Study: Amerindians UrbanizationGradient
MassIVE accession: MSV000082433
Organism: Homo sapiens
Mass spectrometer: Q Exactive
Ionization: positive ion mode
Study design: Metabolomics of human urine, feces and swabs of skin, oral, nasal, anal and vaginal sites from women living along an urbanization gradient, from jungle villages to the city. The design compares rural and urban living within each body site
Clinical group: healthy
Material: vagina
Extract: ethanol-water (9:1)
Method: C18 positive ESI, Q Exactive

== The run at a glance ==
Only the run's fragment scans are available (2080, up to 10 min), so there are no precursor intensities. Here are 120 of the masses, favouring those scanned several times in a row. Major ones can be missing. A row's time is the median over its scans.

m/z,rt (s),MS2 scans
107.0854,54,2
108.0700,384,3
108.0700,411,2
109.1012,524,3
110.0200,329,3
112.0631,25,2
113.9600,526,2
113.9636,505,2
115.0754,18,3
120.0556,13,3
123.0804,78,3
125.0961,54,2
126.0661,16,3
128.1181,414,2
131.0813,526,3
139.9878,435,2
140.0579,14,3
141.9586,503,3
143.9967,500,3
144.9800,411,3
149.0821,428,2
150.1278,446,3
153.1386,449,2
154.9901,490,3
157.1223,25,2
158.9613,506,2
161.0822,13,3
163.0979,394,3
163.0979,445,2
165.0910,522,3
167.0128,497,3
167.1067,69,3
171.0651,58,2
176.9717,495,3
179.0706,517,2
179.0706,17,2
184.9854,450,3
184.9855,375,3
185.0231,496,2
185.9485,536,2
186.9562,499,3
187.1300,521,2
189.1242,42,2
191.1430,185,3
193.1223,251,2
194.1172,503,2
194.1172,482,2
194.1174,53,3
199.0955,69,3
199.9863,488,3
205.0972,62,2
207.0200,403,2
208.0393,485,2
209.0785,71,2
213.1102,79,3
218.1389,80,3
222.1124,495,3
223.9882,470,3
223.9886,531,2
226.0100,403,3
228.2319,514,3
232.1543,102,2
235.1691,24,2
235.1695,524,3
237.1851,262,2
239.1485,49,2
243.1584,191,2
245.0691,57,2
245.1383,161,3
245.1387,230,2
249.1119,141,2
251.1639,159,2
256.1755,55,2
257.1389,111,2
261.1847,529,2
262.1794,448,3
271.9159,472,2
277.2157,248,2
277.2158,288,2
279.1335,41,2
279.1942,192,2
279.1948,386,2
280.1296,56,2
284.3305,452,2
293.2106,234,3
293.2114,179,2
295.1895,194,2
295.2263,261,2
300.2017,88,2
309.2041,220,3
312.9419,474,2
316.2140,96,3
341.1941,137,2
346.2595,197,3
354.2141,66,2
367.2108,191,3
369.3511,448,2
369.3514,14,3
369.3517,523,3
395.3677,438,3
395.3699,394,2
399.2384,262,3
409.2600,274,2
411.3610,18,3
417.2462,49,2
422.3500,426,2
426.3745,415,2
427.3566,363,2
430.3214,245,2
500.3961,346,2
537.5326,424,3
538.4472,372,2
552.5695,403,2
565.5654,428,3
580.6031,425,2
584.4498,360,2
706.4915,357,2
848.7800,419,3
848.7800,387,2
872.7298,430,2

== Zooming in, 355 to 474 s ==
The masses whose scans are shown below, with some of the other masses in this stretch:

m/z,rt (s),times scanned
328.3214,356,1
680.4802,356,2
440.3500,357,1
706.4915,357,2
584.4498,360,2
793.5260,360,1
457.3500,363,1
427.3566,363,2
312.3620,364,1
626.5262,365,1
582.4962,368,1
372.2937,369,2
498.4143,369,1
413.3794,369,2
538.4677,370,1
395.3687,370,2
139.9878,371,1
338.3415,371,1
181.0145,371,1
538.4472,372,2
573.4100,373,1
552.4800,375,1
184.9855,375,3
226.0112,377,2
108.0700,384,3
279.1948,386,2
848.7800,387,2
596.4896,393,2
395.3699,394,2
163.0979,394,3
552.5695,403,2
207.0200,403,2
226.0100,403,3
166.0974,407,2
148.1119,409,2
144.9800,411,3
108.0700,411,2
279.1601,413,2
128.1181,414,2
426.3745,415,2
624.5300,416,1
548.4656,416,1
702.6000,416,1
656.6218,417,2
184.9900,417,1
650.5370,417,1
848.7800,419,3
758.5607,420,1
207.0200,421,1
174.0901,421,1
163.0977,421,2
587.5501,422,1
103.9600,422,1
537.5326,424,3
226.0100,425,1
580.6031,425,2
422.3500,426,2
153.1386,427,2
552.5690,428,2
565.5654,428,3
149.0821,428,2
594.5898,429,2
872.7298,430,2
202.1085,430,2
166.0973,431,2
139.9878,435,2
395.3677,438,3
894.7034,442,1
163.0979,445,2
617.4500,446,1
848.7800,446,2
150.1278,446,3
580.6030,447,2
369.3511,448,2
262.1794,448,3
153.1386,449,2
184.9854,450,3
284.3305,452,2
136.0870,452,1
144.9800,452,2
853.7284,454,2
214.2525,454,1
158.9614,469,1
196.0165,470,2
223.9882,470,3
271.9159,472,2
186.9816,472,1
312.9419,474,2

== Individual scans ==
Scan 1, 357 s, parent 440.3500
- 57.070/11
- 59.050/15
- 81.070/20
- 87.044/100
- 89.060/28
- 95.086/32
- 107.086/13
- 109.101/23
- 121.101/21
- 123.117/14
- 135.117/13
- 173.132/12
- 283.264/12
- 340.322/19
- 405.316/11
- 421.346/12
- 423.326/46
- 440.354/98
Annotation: Low-mass fragments fit 173.132 C13H17+, 135.117 C10H15+, 123.117 C9H15+, 109.101 C8H13+, 107.086 C8H11+, 95.086 C7H11+, 89.060 C4H9O2+, 87.044 C4H7O2+, 81.070 C6H9+, 59.050 C3H7O+, 57.070 C4H9+. Commonly read as 89.060 (polyethylene glycol unit), though other structures fit. No formula scored well. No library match.

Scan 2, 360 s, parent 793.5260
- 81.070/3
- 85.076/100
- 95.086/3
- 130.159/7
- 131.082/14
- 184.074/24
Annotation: Low-mass fragments fit 131.082 C5H11N2O2+, 130.159 C8H20N+, 85.076 C4H9N2+. No formula scored well. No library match.

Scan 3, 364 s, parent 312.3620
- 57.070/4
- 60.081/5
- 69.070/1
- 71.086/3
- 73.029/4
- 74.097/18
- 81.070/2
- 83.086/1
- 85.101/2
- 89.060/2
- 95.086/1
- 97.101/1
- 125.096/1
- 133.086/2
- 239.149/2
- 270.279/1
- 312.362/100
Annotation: Best ion formula, uncertain: C21H46N+. Class: Organonitrogen compounds.
Ranked candidates: trimethyl(octadecyl)azanium, CCCCCCCCCCCCCCCCCC[N+](C)(C)C as [M]+: 9%; N-methyl-N-propylheptadecan-1-amine, CCCCCCCCCCCCCCCCCN(C)CCC as [M+H]+: 4%; not listed: 87%
Assigned peaks: 57.070 = C4H9+; 60.081 = C3H10N+; 69.070 = C5H9+; 71.086 = C5H11+; 74.097 = C4H12N+; 83.086 = C6H11+; 85.101 = C6H13+; 97.101 = C7H13+; 312.362 = C21H46N+ precursor

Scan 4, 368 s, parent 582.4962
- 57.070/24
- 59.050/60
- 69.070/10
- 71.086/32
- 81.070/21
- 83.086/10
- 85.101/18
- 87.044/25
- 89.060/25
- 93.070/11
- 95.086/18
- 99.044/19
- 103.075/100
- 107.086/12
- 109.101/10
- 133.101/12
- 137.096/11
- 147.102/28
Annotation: C31H68NO8+; most likely C31H64O8 as [M+NH4]+. No structure assigned. Class: Organooxygen compounds. This scan alone may not settle the call.
Ranked candidates for C31H64O8 [M+NH4]+: CCCCCCCCCCOCC(C)OCC(C)OCC(C)OCC(C)OCC(C)OCC(C)OCC(C)O (in silico): 9%; CCCCCCCCCCCCOCC(C)OCC(C)OCC(C)OCC(C)OCC(C)OCCOCCO: 5%; CCCCCCCCCCCCCOCC(C)OCC(C)OCC(C)OCC(C)OCCOCCOCCO: 4%; not listed: 82%
Assigned peaks: 57.070 = C4H9+; 59.050 = C3H7O+; 69.070 = C5H9+; 71.086 = C5H11+; 81.070 = C6H9+; 83.086 = C6H11+; 85.101 = C6H13+; 87.044 = C4H7O2+; 93.070 = C7H9+; 95.086 = C7H11+; 99.044 = C5H7O2+; 103.075 = C5H11O2+; 107.086 = C8H11+; 109.101 = C8H13+; 137.096 = C9H13O+; 147.102 = C7H15O3+

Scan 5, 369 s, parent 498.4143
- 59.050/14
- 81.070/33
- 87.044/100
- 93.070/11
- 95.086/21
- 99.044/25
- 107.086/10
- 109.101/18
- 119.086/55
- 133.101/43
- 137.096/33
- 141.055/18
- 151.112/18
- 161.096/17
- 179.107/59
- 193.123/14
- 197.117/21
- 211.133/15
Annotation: Best ion formula, uncertain: C29H56NO5+. Another ion of the same compound would help confirm this.
Assigned peaks: 59.050 = C3H7O+; 81.070 = C6H9+; 87.044 = C4H7O2+; 93.070 = C7H9+; 95.086 = C7H11+; 99.044 = C5H7O2+; 107.086 = C8H11+; 109.101 = C8H13+; 119.086 = C9H11+; 137.096 = C9H13O+; 141.055 = C7H9O3+; 151.112 = C10H15O+; 161.096 = C11H13O+; 179.107 = C11H15O2+; 193.123 = C12H17O2+; 197.117 = C11H17O3+; 211.133 = C12H19O3+

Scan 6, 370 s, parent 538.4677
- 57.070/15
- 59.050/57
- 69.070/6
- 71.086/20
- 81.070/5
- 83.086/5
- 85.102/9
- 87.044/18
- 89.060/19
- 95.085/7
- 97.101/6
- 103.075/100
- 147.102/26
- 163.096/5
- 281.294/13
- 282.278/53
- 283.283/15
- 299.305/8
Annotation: C29H64NO7+; most likely C29H60O7 as [M+NH4]+. No structure assigned. This scan alone may not settle the call.
Ranked candidates for C29H60O7 [M+NH4]+: CCCCCCCCCCCCCCCOCC(C)OCC(C)OCCOCCOCCOCCO: 26%; CCCCCCCCCCCCCCOCC(C)OCC(C)OCC(C)OCCOCCOCCO: 6%; CCCCCCCCCCCCCOCC(C)OCC(C)OCC(C)OCC(C)OCCOCCO: 4%; not listed: 64%
Assigned peaks: 57.070 = C4H9+; 59.050 = C3H7O+; 69.070 = C5H9+; 71.086 = C5H11+; 81.070 = C6H9+; 83.086 = C6H11+; 85.102 = C6H13+; 87.044 = C4H7O2+; 95.085 = C7H11+; 97.101 = C7H13+; 103.075 = C5H11O2+; 147.102 = C7H15O3+; 163.096 = C7H15O4+

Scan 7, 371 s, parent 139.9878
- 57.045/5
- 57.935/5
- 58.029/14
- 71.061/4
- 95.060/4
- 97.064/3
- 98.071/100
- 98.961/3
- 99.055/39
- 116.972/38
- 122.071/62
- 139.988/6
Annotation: No formula scored well. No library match.

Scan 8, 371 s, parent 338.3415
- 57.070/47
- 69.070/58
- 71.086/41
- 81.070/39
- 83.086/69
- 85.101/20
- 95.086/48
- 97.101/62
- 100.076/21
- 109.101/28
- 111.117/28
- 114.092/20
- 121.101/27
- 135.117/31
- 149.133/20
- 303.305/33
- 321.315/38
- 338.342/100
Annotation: C22H44NO+; most likely C22H43NO as [M+H]+. No structure assigned. Class: Fatty Acyls.
Assigned peaks: 57.070 = C4H9+; 69.070 = C5H9+; 71.086 = C5H11+; 81.070 = C6H9+; 83.086 = C6H11+; 85.101 = C6H13+; 95.086 = C7H11+; 97.101 = C7H13+; 100.076 = C5H10NO+; 109.101 = C8H13+; 111.117 = C8H15+; 114.092 = C6H12NO+; 135.117 = C10H15+; 149.133 = C11H17+; 303.305 = C22H39+ (loss of H2O + NH3); 321.315 = C22H41O+ (loss of NH3); 338.342 = C22H44NO+ precursor

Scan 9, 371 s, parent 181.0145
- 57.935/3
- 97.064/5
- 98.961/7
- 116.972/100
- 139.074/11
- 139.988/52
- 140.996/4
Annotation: Likely inorganic or metal-containing ion.

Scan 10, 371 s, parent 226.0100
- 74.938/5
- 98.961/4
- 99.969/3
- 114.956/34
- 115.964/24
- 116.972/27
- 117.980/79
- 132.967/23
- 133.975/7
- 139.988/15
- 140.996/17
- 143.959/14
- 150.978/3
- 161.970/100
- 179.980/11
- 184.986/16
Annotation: Likely inorganic or metal-containing ion.

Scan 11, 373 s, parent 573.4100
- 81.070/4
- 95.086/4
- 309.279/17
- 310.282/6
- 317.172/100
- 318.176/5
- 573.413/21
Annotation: C33H58NaO6+; most likely C33H58O6 as [M+Na]+. No structure assigned. This scan alone may not settle the call.
Assigned peaks: 81.070 = C6H9+; 309.279 = C20H37O2+; 317.172 = C17H26NaO4+; 573.413 = C33H58NaO6+ precursor

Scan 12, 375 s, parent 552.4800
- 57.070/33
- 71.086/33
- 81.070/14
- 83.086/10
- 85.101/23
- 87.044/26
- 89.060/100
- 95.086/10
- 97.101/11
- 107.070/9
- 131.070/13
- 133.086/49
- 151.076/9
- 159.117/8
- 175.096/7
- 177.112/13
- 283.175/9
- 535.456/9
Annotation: [M+NH4]+ of C30H62O7; a weak lead is CCCCCCCCCCCCCCCCCCOCCOCCOCCOCCOCCOCCO or something close to it. Class: Organooxygen compounds.
Assigned peaks: 57.070 = C4H9+; 71.086 = C5H11+; 81.070 = C6H9+; 83.086 = C6H11+; 85.101 = C6H13+; 87.044 = C4H7O2+; 95.086 = C7H11+; 97.101 = C7H13+; 107.070 = C4H11O3+; 131.070 = C6H11O3+; 151.076 = C9H11O2+; 159.117 = C12H15+; 175.096 = C8H15O4+; 283.175 = C12H27O7+; 535.456 = C30H63O7+ (loss of NH3)

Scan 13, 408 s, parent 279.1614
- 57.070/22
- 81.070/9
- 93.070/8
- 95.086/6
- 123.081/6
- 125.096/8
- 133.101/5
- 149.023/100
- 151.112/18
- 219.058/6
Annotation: Low-mass fragments fit 95.086 C7H11+, 93.070 C7H9+, 81.070 C6H9+, 57.070 C4H9+. Ranked ion formulas (unconfirmed): C13H27O4S+, score 0.30. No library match.

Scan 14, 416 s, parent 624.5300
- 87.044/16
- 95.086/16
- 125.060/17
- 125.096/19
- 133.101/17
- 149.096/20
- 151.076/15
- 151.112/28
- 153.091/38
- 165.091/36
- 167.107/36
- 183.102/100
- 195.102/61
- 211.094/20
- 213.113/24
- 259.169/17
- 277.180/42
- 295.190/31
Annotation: Low-mass fragments fit 151.112 C10H15O+, 149.096 C10H13O+, 125.060 C7H9O2+, 95.086 C7H11+, 87.044 C4H7O2+. Ranked ion formulas (unconfirmed): C36H70N3O5+, score 0.17. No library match.

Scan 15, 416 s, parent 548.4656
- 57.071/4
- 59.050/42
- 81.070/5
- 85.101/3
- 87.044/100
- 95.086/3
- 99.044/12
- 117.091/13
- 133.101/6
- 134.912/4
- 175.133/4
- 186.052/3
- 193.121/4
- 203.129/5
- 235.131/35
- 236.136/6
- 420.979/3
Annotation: Best ion formula, uncertain: C34H62NO4+.
Assigned peaks: 59.050 = C3H7O+; 81.070 = C6H9+; 87.044 = C4H7O2+; 99.044 = C5H7O2+; 117.091 = C6H13O2+

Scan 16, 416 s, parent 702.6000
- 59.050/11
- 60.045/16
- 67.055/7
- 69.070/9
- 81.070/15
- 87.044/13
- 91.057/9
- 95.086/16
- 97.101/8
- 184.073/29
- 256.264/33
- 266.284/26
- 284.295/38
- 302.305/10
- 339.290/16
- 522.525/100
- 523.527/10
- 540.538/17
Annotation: Low-mass fragments fit 97.101 C7H13+, 95.086 C7H11+, 87.044 C4H7O2+, 81.070 C6H9+, 69.070 C5H9+, 67.055 C5H7+, 60.045 C2H6NO+, 59.050 C3H7O+. Ranked ion formulas (unconfirmed): C44H80NO5+, score 0.19. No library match.

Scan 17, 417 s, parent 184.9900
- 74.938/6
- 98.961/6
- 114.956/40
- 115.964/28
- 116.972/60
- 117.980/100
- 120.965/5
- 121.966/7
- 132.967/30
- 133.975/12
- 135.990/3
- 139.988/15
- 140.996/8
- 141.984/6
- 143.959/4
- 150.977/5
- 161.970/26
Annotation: Likely inorganic or metal-containing ion.

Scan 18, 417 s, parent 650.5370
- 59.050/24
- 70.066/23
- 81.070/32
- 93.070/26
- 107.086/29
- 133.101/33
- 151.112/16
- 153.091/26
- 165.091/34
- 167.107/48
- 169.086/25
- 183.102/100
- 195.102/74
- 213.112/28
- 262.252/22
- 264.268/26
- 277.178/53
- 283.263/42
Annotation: Low-mass fragments fit 107.086 C8H11+, 93.070 C7H9+, 81.070 C6H9+, 70.066 C4H8N+, 59.050 C3H7O+. Commonly read as 70.066 (proline immonium), though other structures fit. No formula scored well. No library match.

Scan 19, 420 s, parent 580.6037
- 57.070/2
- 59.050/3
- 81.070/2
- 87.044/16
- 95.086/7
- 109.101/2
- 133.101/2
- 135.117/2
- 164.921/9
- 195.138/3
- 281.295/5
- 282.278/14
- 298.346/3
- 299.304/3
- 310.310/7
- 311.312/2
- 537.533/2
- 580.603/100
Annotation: Best ion formula, uncertain: C38H78NO2+. This scan alone may not settle the call.
Assigned peaks: 57.070 = C4H9+; 59.050 = C3H7O+; 81.070 = C6H9+; 87.044 = C4H7O2+; 95.086 = C7H11+; 109.101 = C8H13+; 135.117 = C10H15+; 298.346 = C20H44N+; 310.310 = C20H40NO+; 580.603 = C38H78NO2+ precursor

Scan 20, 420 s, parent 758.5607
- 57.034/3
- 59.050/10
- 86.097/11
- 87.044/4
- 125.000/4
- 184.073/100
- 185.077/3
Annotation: Low-mass fragments fit 86.097 C5H12N+, 59.050 C3H7O+. No formula scored well. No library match.

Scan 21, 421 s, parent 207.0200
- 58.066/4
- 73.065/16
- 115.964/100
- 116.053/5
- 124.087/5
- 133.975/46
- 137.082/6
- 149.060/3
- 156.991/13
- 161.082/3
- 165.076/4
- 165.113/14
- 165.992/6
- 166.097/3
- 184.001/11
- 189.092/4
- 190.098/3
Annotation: No formula scored well. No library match.

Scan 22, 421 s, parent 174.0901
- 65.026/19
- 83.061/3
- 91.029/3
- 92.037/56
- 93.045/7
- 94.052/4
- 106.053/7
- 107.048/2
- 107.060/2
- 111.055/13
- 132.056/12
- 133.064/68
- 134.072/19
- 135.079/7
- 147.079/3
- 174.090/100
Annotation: No formula scored well. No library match.

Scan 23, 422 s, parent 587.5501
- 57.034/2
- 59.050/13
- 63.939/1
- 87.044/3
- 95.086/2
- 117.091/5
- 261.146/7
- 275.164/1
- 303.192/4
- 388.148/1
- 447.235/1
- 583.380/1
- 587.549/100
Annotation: [M+Na]+ of C36H72N2O2; a weak lead is N-[2-(hexadecanoylamino)ethyl]octadecanamide, CCCCCCCCCCCCCCCCCC(=O)NCCNC(=O)CCCCCCCCCCCCCCC or something close to it. Another ion of the same compound would help confirm this.
Assigned peaks: 57.034 = C3H5O+; 59.050 = C3H7O+; 87.044 = C4H7O2+; 95.086 = C7H11+; 117.091 = C6H13O2+; 587.549 = C36H72N2NaO2+ precursor

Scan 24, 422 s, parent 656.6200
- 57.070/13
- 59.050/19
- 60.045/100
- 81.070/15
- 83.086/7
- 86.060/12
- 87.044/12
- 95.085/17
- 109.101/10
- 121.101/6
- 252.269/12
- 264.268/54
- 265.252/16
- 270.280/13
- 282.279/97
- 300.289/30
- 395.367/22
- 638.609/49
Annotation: A weak lead: Cer 40:0;O4, C40H81NO5, [M+H]+.
Assigned peaks: 57.070 = C4H9+; 59.050 = C3H7O+; 60.045 = C2H6NO+; 81.070 = C6H9+; 83.086 = C6H11+; 86.060 = C4H8NO+; 87.044 = C4H7O2+; 95.085 = C7H11+; 109.101 = C8H13+; 252.269 = C17H34N+; 264.268 = C18H34N+; 265.252 = C18H33O+; 270.280 = C17H36NO+; 282.279 = C18H36NO+; 300.289 = C18H38NO2+; 638.609 = C40H80NO4+ (loss of H2O)

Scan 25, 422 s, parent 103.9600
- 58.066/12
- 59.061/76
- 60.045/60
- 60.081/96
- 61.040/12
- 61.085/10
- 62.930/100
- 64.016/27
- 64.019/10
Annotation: No formula scored well. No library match.

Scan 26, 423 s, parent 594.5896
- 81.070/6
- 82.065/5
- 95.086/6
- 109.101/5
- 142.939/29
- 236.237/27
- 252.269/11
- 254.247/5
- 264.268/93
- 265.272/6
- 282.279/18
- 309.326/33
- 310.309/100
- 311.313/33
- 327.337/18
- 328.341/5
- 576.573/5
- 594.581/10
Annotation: Low-mass fragments fit 109.101 C8H13+, 95.086 C7H11+, 81.070 C6H9+. No formula scored well. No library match.

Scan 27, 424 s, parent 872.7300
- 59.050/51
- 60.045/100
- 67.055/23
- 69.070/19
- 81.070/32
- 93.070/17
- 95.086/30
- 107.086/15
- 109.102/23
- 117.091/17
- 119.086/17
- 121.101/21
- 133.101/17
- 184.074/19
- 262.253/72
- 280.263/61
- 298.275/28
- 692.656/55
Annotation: Low-mass fragments fit 119.086 C9H11+, 109.102 C8H13+, 107.086 C8H11+, 95.086 C7H11+, 93.070 C7H9+, 81.070 C6H9+, 69.070 C5H9+, 67.055 C5H7+, 60.045 C2H6NO+, 59.050 C3H7O+. No formula scored well. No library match.

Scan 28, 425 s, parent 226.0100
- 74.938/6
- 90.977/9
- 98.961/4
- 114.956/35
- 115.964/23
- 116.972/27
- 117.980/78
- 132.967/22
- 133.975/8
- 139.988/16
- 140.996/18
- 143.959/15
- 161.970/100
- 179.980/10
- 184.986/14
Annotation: Likely inorganic or metal-containing ion.

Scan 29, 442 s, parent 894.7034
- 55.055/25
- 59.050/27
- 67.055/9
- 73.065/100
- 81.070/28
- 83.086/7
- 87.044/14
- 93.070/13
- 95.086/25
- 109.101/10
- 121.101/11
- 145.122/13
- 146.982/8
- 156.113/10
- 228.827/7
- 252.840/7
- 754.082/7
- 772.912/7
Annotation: Low-mass fragments fit 156.113 C7H14N3O+, 109.101 C8H13+, 95.086 C7H11+, 93.070 C7H9+, 87.044 C4H7O2+, 83.086 C6H11+, 81.070 C6H9+, 73.065 C4H9O+, 67.055 C5H7+, 59.050 C3H7O+, 55.055 C4H7+. No formula scored well. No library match.

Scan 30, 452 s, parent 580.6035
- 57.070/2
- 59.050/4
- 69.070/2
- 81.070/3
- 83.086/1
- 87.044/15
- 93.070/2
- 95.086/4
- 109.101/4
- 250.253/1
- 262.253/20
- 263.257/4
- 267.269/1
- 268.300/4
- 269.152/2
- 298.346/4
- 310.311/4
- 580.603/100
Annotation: Best ion formula, uncertain: C38H78NO2+.
Assigned peaks: 57.070 = C4H9+; 59.050 = C3H7O+; 69.070 = C5H9+; 81.070 = C6H9+; 83.086 = C6H11+; 87.044 = C4H7O2+; 93.070 = C7H9+; 95.086 = C7H11+; 109.101 = C8H13+; 250.253 = C17H32N+; 262.253 = C18H32N+; 267.269 = C18H35O+; 268.300 = C18H38N+; 298.346 = C20H44N+; 310.311 = C20H40NO+; 580.603 = C38H78NO2+ precursor

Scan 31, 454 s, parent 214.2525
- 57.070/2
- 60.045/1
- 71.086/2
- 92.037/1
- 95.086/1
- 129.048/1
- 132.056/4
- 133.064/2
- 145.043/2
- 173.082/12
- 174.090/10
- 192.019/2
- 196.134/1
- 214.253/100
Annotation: Best ion formula, uncertain: C14H32N+.

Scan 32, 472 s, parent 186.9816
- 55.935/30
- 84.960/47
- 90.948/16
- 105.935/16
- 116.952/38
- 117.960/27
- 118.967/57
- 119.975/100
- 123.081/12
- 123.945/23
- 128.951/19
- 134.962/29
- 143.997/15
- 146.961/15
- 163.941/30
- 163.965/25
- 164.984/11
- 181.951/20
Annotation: Likely inorganic or metal-containing ion.

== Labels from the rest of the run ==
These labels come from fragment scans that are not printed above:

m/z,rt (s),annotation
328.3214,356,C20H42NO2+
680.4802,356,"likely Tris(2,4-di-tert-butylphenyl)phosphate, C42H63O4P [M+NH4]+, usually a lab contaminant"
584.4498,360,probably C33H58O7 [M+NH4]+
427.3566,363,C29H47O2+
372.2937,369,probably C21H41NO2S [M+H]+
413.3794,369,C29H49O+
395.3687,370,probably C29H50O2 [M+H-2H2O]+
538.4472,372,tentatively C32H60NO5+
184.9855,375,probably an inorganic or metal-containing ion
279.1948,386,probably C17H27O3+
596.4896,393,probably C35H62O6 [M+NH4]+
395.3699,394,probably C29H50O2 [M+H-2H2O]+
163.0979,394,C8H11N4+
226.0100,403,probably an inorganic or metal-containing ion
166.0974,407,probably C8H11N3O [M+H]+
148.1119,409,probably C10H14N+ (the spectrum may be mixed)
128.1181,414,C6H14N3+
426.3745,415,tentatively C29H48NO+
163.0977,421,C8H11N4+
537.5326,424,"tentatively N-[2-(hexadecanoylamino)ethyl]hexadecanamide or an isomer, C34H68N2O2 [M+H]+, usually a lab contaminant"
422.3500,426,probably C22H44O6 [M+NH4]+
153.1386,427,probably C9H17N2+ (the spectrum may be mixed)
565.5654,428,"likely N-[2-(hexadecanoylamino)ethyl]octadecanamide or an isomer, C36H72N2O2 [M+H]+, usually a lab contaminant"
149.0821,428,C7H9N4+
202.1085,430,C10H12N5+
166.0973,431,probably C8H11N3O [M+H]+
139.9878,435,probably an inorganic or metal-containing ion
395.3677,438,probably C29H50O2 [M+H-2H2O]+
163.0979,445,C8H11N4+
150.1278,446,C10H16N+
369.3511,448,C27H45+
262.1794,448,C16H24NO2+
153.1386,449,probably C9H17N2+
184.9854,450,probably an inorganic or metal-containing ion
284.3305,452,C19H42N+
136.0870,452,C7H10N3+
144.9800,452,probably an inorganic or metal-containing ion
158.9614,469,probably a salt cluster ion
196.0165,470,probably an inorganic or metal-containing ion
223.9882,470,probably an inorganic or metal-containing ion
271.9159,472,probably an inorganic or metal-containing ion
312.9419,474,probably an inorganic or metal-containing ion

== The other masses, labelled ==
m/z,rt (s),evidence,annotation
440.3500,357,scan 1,unassigned
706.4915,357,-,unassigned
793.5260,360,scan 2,unassigned
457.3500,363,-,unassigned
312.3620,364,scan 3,tentatively C21H46N+
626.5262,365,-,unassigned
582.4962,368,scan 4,probably C31H64O8 [M+NH4]+
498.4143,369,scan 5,tentatively C29H56NO5+
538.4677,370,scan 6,probably C29H60O7 [M+NH4]+
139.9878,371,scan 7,unassigned
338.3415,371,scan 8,probably C22H43NO [M+H]+
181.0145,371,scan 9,probably an inorganic or metal-containing ion
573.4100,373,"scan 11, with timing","probably C33H58O6 [M+Na]+, though it may just be [M+K]+ of the molecule that gives 552.4800 (tentatively CCCCCCCCCCCCCCCCCCOCCOCCOCCOCCOCCOCCO or an isomer), usually a lab contaminant"
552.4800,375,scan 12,"tentatively CCCCCCCCCCCCCCCCCCOCCOCCOCCOCCOCCOCCO or an isomer, C30H62O7 [M+NH4]+, usually a lab contaminant"
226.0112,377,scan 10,probably an inorganic or metal-containing ion
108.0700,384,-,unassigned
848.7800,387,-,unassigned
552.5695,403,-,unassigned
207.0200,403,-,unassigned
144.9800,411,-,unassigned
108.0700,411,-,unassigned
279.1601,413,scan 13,unassigned
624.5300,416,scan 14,unassigned
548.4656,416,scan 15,tentatively C34H62NO4+
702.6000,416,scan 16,unassigned
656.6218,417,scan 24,"tentatively Cer 40:0;O4, C40H81NO5 [M+H]+"
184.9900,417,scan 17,probably an inorganic or metal-containing ion
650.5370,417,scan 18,unassigned
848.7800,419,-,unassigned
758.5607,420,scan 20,unassigned
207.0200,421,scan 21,unassigned
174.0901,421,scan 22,unassigned
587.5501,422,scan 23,"tentatively N-[2-(hexadecanoylamino)ethyl]octadecanamide or an isomer, C36H72N2O2 [M+Na]+, usually a lab contaminant"
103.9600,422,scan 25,unassigned
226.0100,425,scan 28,probably an inorganic or metal-containing ion
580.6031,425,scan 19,tentatively C38H78NO2+
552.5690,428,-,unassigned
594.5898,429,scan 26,unassigned
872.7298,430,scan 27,unassigned
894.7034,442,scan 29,unassigned
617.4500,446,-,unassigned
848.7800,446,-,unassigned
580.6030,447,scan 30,tentatively C38H78NO2+
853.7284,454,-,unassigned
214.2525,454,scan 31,tentatively C14H32N+
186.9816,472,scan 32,probably an inorganic or metal-containing ion